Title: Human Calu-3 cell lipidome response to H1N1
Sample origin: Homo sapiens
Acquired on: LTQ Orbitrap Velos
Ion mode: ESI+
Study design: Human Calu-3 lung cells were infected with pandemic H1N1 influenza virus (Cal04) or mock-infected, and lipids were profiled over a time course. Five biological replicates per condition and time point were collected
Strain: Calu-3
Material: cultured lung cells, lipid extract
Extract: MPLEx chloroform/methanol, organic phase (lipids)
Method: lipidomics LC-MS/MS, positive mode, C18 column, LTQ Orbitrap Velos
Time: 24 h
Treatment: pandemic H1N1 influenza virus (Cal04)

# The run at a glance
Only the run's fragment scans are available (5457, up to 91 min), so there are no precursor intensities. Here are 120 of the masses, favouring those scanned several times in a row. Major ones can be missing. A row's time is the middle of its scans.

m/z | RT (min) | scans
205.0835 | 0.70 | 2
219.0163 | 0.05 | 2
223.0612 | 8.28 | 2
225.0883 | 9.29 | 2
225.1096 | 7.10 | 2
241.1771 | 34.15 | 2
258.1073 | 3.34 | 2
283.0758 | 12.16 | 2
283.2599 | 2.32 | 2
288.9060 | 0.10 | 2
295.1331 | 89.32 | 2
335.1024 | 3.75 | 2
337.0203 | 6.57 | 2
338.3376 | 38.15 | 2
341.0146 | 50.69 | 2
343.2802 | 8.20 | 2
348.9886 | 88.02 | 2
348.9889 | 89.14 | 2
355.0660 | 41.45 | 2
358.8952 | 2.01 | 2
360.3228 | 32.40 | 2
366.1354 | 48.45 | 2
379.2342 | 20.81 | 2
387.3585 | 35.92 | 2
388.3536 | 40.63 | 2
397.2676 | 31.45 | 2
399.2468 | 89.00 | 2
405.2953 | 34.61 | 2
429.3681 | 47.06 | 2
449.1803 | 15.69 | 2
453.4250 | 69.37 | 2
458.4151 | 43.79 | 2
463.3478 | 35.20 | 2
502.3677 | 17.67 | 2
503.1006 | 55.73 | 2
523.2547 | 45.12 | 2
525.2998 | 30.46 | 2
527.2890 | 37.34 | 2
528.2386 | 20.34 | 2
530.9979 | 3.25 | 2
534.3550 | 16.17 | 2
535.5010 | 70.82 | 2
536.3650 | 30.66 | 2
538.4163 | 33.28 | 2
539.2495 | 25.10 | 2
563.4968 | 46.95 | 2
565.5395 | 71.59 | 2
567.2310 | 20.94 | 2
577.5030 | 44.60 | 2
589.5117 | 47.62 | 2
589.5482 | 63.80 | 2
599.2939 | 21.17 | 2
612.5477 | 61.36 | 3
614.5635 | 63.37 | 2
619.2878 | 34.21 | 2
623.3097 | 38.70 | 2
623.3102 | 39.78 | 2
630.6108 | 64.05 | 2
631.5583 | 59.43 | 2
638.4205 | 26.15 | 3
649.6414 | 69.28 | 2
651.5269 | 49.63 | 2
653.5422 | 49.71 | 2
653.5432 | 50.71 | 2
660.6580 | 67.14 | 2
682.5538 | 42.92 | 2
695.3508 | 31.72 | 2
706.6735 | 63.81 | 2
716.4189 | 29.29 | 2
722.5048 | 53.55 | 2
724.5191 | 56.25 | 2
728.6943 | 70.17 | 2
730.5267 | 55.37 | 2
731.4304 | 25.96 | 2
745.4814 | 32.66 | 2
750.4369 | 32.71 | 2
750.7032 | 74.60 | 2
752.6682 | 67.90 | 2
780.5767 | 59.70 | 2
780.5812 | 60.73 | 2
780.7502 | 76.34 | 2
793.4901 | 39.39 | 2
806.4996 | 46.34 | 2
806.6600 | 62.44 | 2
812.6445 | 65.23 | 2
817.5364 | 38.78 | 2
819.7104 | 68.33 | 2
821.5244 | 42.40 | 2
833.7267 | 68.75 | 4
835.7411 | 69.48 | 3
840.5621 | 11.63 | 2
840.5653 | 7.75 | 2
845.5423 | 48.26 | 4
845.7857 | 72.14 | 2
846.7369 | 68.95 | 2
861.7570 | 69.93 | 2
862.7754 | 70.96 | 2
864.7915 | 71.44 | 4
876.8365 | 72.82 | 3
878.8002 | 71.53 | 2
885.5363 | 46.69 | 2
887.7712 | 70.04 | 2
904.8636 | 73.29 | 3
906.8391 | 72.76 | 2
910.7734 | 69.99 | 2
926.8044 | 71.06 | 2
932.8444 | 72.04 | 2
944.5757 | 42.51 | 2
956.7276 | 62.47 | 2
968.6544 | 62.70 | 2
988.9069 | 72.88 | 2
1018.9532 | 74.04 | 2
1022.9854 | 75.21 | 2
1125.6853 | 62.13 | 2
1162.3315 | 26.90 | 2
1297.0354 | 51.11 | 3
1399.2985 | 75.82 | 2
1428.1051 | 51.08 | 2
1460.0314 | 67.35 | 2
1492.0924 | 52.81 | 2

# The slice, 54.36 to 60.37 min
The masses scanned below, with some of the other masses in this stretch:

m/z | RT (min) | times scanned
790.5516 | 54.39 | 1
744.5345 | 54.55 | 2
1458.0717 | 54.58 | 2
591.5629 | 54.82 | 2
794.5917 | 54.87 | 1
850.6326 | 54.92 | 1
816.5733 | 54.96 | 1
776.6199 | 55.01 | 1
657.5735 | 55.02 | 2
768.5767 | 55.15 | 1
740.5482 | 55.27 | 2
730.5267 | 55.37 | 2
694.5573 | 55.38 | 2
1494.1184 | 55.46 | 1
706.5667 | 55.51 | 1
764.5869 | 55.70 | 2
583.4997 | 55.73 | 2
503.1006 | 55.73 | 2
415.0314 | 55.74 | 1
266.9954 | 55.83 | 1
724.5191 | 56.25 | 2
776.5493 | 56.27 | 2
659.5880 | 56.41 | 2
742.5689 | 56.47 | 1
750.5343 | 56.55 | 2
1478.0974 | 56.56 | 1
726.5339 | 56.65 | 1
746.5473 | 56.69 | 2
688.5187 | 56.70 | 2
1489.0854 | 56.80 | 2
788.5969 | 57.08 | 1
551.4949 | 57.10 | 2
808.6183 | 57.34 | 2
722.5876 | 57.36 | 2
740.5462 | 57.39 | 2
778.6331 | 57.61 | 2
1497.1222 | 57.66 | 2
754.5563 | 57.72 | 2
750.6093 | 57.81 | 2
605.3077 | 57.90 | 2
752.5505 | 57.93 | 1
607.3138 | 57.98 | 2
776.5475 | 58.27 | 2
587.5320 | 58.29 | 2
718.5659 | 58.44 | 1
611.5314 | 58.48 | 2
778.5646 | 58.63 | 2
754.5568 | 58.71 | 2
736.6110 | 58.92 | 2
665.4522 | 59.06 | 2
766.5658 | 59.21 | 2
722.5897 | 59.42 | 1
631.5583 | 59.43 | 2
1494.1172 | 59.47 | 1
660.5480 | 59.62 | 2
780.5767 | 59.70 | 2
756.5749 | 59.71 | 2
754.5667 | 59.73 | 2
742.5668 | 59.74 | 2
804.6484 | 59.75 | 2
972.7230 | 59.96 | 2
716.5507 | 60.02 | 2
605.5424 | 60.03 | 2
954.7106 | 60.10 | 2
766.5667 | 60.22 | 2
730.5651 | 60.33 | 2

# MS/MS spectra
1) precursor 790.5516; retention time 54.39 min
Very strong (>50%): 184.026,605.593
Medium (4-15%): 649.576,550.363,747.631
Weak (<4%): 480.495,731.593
Ion formula probably C42H79NO10P+. The selected precursor is its M+2 isotope peak.

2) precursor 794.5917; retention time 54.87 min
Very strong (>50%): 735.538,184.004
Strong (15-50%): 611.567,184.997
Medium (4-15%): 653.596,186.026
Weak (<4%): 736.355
Ion formula probably C42H85NO10P+. Confidence 0.51.
Fragment ions:
611.567 C41H73NO2+•

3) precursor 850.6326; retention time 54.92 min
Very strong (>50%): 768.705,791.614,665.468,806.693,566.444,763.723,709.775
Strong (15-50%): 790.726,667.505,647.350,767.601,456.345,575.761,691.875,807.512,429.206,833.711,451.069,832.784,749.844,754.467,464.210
Ion formula probably C49H89NO8P+. This scan alone may not settle the call. Much of the strong signal is not assigned to this ion.

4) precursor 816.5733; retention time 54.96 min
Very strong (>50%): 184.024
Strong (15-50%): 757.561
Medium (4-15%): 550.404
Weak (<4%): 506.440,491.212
Tentatively the lipid PC 36:3;O2 (C44H82NO10P, [M+H]+). This scan alone may not settle the call. Confidence 0.62.
Fragment ions:
757.561 C42H80NO8P+•
550.404 C32H57NO4P+
184.024 C7H6NO5+

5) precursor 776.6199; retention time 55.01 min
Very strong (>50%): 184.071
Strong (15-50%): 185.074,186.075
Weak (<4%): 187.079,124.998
Ion formula probably C43H87NO8P+. This scan alone may not settle the call.

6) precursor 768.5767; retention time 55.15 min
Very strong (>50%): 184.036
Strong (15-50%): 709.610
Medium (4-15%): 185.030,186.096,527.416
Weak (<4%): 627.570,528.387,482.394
Ion formula probably C40H83NO10P+.
Fragment ions:
184.036 C8H8O5+•

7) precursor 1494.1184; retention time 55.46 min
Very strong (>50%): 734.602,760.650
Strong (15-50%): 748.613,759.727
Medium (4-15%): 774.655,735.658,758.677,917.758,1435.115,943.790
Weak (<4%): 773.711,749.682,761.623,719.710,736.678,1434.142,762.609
Ion formula probably C86H154N2NaO16+. Another ion of the same compound would help confirm this. Much of the strong signal is not assigned to this ion.

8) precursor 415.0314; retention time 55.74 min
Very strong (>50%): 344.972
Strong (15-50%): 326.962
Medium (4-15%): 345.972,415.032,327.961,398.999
Likely inorganic or metal-containing ion. Confidence 0.80.

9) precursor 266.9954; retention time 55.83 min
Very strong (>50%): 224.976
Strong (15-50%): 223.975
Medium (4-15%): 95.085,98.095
Likely inorganic or metal-containing ion. Confidence 0.80.

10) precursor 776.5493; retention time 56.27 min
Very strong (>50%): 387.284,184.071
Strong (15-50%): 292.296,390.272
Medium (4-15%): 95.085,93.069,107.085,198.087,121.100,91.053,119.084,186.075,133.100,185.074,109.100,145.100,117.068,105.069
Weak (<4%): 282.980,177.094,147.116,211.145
By mass alone: 109.100 C8H13+, 95.085 C7H11+.

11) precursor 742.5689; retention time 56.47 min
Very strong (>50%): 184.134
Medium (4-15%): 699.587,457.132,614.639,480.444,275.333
Ion formula probably C40H82NNaO7P+. Confidence 0.68. Likely class: Glycerophospholipids. This scan alone may not settle the call.
Fragment ions:
184.134 C10H18NO2+

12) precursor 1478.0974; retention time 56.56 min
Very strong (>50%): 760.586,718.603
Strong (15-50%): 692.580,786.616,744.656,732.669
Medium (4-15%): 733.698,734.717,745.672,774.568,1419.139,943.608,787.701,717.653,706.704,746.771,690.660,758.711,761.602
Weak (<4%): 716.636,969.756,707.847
Ion formula probably C82H156N2NaO14P2+. Another ion of the same compound would help confirm this. Much of the strong signal is not assigned to this ion.

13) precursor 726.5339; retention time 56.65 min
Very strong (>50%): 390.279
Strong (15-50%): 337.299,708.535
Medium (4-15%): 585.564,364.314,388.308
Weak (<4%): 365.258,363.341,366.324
Ion formula probably C41H75NO7P+. The selected precursor is its M+2 isotope peak. Confidence 0.59.

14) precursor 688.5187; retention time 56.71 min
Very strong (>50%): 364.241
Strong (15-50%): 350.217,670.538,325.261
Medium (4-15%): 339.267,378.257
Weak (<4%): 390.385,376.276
Tentative formulas, best first: C41H70NO7+, score 0.12.

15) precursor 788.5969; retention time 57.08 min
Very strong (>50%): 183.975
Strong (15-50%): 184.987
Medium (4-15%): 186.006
Ion formula probably C44H85NO8P+. The selected precursor is its M+2 isotope peak.

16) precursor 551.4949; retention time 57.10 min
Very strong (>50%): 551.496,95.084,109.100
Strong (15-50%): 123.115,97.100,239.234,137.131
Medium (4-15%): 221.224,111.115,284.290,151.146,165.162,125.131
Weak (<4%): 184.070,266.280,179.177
Ion formula probably C35H65O4+. The selected precursor is its M+2 isotope peak.

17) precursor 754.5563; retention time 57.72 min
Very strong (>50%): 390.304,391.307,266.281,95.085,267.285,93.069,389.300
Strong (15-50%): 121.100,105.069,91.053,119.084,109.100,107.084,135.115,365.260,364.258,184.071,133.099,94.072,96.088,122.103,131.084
By mass alone: 91.053 C7H7+. Possible markers: 91.053 (benzyl or tropylium).

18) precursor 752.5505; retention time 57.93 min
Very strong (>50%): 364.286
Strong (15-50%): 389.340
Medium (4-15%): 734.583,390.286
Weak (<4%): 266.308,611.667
Tentative formulas, best first: C39H78NO12+, score 0.28.

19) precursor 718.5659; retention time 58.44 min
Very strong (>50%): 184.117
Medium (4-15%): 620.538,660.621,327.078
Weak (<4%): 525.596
Composition C40H79NO7P+; not identified further. The selected precursor is its M+2 isotope peak.

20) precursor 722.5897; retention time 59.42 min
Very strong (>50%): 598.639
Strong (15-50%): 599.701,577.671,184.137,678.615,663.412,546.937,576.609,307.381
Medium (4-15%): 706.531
Ion formula probably C40H83NO7P+. The selected precursor is its M+2 isotope peak.

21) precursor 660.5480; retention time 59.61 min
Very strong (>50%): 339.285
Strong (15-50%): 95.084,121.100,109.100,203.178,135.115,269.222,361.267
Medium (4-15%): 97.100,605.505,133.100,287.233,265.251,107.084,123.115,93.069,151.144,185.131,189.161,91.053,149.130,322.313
By mass alone: 93.069 C7H9+.

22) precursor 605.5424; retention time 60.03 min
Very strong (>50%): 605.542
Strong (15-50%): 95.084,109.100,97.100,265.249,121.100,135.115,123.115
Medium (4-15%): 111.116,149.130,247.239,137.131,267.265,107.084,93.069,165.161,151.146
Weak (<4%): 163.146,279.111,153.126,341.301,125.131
Ion formula probably C39H71O4+. The selected precursor is its M+2 isotope peak.

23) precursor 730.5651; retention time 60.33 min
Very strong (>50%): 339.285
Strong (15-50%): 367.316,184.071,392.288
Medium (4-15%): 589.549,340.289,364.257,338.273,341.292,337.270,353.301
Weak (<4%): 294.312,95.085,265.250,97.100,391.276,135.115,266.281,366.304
Ion formula probably C41H79NO7P+. The selected precursor is its M+2 isotope peak.

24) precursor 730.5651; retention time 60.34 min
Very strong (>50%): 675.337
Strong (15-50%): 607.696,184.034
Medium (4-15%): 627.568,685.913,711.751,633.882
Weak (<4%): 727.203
Ion formula probably C41H79NO7P+. The selected precursor is its M+2 isotope peak.

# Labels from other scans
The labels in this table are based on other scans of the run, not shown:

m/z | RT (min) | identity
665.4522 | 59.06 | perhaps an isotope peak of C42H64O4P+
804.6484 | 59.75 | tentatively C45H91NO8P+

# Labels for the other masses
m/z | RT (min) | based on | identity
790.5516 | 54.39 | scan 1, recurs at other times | perhaps an isotope peak of C42H79NO10P+ (perhaps background, or a peak's tail)
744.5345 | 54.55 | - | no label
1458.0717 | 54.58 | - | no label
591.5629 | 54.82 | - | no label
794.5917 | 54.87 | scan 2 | tentatively C42H85NO10P+
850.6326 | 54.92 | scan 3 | tentatively C49H89NO8P+ (the spectrum may be mixed)
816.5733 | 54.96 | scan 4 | tentatively PC 36:3;O2, C44H82NO10P [M+H]+
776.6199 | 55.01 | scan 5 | tentatively C43H87NO8P+
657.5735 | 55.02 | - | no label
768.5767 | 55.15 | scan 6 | tentatively C40H83NO10P+
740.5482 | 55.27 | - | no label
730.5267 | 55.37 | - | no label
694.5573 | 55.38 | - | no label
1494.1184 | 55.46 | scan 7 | tentatively C86H154N2NaO16+ (the spectrum may be mixed)
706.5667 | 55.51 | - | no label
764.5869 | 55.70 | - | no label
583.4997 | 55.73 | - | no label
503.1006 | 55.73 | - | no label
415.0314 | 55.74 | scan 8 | probably an inorganic or metal-containing ion
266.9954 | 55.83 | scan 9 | probably an inorganic or metal-containing ion
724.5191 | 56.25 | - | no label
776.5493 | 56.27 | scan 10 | no label
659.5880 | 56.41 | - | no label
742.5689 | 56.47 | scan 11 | tentatively C40H82NNaO7P+
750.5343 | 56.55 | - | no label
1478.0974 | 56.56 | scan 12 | tentatively C82H156N2NaO14P2+ (the spectrum may be mixed)
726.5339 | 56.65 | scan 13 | perhaps an isotope peak of C41H75NO7P+
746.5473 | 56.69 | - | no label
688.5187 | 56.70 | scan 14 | no label
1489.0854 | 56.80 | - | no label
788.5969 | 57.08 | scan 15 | perhaps an isotope peak of C44H85NO8P+
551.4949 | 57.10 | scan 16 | perhaps an isotope peak of C35H65O4+
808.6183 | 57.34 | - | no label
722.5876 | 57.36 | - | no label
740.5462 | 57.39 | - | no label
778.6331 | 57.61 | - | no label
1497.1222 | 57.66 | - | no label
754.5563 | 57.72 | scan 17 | no label
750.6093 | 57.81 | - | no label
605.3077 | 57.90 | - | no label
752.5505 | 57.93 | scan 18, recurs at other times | no label (perhaps background, or a peak's tail)
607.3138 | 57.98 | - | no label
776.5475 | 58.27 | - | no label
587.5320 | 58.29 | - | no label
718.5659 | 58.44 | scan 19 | perhaps an isotope peak of C40H79NO7P+
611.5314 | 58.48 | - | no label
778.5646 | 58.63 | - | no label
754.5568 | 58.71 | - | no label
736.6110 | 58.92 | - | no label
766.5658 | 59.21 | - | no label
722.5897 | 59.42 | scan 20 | perhaps an isotope peak of C40H83NO7P+
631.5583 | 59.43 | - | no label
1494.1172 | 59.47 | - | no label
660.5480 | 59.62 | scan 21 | no label
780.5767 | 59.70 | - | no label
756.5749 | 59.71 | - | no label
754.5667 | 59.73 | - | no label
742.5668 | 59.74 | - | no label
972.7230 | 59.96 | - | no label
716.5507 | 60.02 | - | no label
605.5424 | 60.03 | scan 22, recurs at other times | perhaps an isotope peak of C39H71O4+ (perhaps background, or a peak's tail)
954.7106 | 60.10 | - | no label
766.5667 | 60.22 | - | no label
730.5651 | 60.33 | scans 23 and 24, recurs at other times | perhaps an isotope peak of C41H79NO7P+ (perhaps background, or a peak's tail)